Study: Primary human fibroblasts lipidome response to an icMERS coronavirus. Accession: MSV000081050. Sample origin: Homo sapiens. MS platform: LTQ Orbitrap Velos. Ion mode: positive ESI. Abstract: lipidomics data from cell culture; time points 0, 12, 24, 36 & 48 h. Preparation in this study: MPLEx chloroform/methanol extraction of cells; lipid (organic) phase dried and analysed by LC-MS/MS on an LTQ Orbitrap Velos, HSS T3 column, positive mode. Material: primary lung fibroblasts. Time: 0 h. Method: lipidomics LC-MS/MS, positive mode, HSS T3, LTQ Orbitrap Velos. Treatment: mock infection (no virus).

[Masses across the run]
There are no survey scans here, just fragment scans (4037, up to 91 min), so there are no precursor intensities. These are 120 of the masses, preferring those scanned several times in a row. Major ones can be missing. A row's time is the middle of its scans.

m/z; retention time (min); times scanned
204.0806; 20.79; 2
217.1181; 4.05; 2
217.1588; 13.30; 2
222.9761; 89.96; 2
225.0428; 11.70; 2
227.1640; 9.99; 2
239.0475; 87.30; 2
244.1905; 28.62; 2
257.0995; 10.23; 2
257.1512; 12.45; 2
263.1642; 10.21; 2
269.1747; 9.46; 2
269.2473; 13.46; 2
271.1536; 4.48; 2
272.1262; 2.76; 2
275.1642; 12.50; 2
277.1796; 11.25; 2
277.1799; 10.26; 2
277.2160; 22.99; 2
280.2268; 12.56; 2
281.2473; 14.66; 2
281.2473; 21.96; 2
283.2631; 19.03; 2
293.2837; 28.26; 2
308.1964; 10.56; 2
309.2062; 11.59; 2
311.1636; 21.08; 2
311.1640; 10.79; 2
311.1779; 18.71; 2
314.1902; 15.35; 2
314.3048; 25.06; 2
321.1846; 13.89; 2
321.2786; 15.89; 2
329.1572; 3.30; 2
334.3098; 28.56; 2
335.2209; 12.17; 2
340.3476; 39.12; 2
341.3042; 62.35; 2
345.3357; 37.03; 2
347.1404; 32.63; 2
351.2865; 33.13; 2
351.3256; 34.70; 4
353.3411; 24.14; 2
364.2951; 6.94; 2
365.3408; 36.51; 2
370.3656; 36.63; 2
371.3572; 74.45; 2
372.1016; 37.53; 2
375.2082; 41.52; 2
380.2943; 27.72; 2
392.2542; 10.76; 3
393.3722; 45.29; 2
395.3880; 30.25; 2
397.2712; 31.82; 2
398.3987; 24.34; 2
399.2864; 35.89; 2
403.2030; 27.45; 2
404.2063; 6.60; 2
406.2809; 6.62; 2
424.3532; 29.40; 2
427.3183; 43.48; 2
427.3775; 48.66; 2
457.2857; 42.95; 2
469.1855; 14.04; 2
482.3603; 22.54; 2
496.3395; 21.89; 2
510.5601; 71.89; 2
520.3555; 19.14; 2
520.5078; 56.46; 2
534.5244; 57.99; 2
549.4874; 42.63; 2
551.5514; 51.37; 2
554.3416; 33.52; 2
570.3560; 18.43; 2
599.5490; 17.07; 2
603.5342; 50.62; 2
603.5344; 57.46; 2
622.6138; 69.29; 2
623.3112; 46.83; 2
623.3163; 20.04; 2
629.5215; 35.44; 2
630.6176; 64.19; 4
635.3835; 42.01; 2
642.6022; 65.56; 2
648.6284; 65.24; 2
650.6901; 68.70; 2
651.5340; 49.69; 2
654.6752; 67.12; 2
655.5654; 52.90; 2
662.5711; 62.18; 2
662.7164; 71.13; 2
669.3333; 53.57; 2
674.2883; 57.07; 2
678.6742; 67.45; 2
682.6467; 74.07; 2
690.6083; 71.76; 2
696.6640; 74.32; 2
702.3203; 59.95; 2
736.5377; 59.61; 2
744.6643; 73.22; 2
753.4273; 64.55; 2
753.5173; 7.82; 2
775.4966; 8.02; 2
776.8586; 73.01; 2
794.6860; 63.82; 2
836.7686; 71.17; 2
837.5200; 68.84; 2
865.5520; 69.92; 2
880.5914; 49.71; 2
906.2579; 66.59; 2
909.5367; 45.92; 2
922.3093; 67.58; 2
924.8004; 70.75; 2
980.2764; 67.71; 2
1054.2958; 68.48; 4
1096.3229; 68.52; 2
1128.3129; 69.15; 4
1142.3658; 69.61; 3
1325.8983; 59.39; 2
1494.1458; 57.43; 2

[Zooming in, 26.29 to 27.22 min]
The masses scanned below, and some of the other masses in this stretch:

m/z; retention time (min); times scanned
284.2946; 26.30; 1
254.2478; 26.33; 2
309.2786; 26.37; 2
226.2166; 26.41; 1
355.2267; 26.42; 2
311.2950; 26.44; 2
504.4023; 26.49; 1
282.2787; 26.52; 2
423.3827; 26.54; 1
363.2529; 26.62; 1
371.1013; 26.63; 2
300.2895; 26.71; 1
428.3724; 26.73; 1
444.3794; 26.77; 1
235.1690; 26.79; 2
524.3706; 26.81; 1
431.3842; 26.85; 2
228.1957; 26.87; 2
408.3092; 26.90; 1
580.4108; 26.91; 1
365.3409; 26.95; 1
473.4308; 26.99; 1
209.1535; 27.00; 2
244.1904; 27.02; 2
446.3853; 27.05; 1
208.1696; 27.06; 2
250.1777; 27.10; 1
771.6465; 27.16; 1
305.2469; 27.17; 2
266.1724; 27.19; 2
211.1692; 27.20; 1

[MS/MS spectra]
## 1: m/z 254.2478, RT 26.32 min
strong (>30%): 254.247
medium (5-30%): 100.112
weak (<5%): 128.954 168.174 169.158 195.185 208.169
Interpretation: Likely formula C16H31NO ([M+H]+, ion C16H32NO+). (p = 0.73).
Fragment ions: 254.247 = precursor; 169.158 = C11H21O+ (C5H11N lost); 168.174 = C11H22N+ (C5H10O lost); 100.112 = C6H14N+

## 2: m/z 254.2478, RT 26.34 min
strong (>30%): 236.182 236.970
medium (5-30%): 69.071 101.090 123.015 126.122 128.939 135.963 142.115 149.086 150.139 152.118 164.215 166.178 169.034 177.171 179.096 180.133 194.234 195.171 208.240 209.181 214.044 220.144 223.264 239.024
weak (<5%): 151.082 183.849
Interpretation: Tentative composition C16H32NO+. This scan alone may not settle the call. Some main peaks are unassigned, so the spectrum may be mixed.

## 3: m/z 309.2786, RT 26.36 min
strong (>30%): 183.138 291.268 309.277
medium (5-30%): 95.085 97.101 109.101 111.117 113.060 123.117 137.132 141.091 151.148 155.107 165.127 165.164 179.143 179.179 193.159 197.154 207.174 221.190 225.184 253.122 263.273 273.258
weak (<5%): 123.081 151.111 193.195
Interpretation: The ion is C20H37O2+. (p = 1.00).
Fragment ions: 309.277 = precursor; 291.268 = C20H35O+ (H2O lost); 273.258 = C20H33+ (2 H2O lost); 263.273 = C19H35+ (CH2O2 lost); 225.184 = C14H25O2+ (C6H12 lost); 221.190 = C15H25O+ (C5H12O lost); 207.174 = C14H23O+; 197.154 = C12H21O2+; 193.195 = C14H25+; 193.159 = C13H21O+; 183.138 = C11H19O2+; 179.179 = C13H23+; 179.143 = C12H19O+; 165.164 = C12H21+; 165.127 = C11H17O+; 155.107 = C9H15O2+; 151.148 = C11H19+; 151.111 = C10H15O+; 141.091 = C8H13O2+; 137.132 = C10H17+; 123.117 = C9H15+; 123.081 = C8H11O+; 113.060 = C6H9O2+; 111.117 = C8H15+; 109.101 = C8H13+; 97.101 = C7H13+; 95.085 = C7H11+

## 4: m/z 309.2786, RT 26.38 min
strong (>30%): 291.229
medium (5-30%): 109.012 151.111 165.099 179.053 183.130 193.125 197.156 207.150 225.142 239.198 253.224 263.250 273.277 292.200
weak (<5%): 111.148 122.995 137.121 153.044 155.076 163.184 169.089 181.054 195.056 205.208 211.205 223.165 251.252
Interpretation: The ion is C20H37O2+. This scan alone may not settle the call. Some main peaks are unassigned, so the spectrum may be mixed.

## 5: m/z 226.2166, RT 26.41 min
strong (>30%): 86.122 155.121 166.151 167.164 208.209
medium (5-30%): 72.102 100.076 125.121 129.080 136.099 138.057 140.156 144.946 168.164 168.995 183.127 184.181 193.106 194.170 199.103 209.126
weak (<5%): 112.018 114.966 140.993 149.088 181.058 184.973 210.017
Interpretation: Tentative composition C14H28NO+. Some main peaks are unassigned, so the spectrum may be mixed.

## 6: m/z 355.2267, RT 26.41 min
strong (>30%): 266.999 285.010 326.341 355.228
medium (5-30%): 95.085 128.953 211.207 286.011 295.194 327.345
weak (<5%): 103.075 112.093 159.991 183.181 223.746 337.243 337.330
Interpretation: Likely siloxane background ion. (p = 0.95)

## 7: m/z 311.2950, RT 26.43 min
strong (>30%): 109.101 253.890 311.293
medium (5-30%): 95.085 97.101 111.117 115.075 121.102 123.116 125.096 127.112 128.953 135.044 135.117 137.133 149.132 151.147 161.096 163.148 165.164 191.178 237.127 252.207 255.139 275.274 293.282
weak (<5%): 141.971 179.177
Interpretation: Likely formula C20H38O2 ([M+H]+, ion C20H39O2+). (p = 0.70).
Fragment ions: 311.293 = precursor; 293.282 = C20H37O+ (H2O lost); 275.274 = C20H35+ (2 H2O lost); 165.164 = C12H21+; 163.148 = C12H19+; 151.147 = C11H19+; 149.132 = C11H17+; 137.133 = C10H17+; 135.117 = C10H15+; 127.112 = C8H15O+; 125.096 = C8H13O+; 123.116 = C9H15+; 121.102 = C9H13+; 115.075 = C6H11O2+; 111.117 = C8H15+; 109.101 = C8H13+; 97.101 = C7H13+; 95.085 = C7H11+

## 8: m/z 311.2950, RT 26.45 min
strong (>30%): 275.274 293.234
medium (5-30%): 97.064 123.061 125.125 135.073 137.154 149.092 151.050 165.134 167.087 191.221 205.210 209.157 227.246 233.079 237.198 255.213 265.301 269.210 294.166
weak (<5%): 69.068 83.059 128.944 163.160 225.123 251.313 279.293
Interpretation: The ion is C20H39O2+. This scan alone may not settle the call. Some main peaks are unassigned, so the spectrum may be mixed.

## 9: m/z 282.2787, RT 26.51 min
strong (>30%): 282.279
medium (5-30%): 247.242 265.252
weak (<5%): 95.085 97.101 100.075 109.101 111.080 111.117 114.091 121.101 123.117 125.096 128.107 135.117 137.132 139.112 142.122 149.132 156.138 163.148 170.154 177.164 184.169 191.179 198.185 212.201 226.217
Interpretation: A weak lead: FA 18:1 amide, C18H35NO, [M+H]+. (p = 0.60).
Fragment ions: 282.279 = precursor; 265.252 = C18H33O+ (NH3 lost); 247.242 = C18H31+ (H2O + NH3 lost); 226.217 = C14H28NO+ (C4H8 lost); 212.201 = C13H26NO+ (C5H10 lost); 198.185 = C12H24NO+ (C6H12 lost); 184.169 = C11H22NO+ (C7H14 lost); 170.154 = C10H20NO+; 156.138 = C9H18NO+; 149.132 = C11H17+; 142.122 = C8H16NO+; 139.112 = C9H15O+; 137.132 = C10H17+; 135.117 = C10H15+; 128.107 = C7H14NO+; 125.096 = C8H13O+; 123.117 = C9H15+; 121.101 = C9H13+; 114.091 = C6H12NO+; 111.117 = C8H15+; 111.080 = C7H11O+; 109.101 = C8H13+; 100.075 = C5H10NO+; 97.101 = C7H13+; 95.085 = C7H11+

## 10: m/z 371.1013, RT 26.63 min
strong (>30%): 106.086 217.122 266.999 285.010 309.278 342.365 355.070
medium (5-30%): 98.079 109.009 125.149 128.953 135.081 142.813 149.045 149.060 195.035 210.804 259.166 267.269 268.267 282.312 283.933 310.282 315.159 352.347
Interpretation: Small ions: 135.081 C9H11O+, 106.086 C4H12NO2+.

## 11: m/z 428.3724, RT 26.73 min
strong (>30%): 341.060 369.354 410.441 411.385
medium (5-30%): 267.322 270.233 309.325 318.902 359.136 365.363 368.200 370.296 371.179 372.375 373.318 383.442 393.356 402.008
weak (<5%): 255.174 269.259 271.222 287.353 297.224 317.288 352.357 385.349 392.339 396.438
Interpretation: Tentative composition C25H50NO4+. Some main peaks are unassigned, so the spectrum may be mixed.

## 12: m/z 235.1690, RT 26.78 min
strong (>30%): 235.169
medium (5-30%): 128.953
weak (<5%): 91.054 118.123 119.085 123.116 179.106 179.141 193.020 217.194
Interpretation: Tentative composition C15H23O2+. This spectrum alone may not be enough to confirm it.

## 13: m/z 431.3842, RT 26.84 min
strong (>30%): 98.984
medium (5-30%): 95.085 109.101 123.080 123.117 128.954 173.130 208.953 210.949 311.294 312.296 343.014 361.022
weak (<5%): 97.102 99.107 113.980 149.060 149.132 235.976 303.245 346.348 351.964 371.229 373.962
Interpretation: Small ions: 123.117 C9H15+, 123.080 C8H11O+, 109.101 C8H13+, 95.085 C7H11+.

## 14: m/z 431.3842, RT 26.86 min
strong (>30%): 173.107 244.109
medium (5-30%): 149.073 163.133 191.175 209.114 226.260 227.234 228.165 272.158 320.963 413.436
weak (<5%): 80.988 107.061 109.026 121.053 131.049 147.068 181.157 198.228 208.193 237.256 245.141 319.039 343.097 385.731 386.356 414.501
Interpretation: Small ions: 173.107 C11H13N2+, 163.133 C8H19O3+.

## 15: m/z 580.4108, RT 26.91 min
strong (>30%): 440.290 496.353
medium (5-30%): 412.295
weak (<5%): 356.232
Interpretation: Tentative composition C35H54N3O4+. (p = 0.64).
Fragment ions: 496.353 = C30H46N3O3+ (C5H8O lost); 440.290 = C26H38N3O3+; 412.295 = C25H38N3O2+

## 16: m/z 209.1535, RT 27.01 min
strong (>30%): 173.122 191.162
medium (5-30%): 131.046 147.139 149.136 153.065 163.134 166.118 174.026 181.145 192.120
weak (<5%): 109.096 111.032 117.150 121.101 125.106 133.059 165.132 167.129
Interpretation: The ion is C13H21O2+. This scan alone may not settle the call. Some main peaks are unassigned, so the spectrum may be mixed.

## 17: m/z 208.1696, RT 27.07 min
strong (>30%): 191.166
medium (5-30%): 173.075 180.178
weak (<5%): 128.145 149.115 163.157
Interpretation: Tentative composition C13H22NO+. (p = 0.74).
Fragment ions: 191.166 = C13H21N+•

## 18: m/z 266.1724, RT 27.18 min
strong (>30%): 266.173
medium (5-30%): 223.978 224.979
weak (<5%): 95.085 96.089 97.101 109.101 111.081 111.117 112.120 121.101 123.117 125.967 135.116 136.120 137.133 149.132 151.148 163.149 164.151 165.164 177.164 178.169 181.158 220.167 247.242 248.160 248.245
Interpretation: Tentative composition C13H25NNaO3+. This ion alone may not settle the call.

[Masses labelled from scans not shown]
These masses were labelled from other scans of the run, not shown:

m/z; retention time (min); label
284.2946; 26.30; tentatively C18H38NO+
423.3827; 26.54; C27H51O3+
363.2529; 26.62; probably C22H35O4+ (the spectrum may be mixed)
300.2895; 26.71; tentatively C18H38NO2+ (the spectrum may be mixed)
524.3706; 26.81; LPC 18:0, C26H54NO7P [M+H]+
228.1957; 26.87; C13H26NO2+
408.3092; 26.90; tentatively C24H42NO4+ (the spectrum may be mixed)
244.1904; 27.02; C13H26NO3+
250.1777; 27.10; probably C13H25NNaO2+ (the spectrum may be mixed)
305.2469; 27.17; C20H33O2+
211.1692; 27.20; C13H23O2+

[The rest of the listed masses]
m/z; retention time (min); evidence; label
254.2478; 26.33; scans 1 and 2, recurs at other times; probably C16H31NO [M+H]+ (perhaps background, or a peak's tail)
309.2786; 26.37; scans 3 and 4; C20H37O2+
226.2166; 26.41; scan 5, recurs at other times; tentatively C14H28NO+ (the spectrum may be mixed) (perhaps background, or a peak's tail)
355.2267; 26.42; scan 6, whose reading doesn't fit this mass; unlabelled
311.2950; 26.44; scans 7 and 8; probably C20H38O2 [M+H]+
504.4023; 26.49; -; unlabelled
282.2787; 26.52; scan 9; tentatively FA 18:1 amide, C18H35NO [M+H]+, usually a lab contaminant
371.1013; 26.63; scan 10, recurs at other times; unlabelled (perhaps background, or a peak's tail)
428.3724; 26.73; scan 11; tentatively C25H50NO4+ (the spectrum may be mixed)
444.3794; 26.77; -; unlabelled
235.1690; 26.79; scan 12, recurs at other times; tentatively C15H23O2+ (perhaps background, or a peak's tail)
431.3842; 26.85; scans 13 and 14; unlabelled
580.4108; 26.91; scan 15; tentatively C35H54N3O4+
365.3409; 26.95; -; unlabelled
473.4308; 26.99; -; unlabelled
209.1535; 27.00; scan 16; probably C13H21O2+ (the spectrum may be mixed)
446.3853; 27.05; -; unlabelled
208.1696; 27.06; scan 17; tentatively C13H22NO+
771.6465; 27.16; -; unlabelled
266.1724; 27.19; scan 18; tentatively C13H25NNaO3+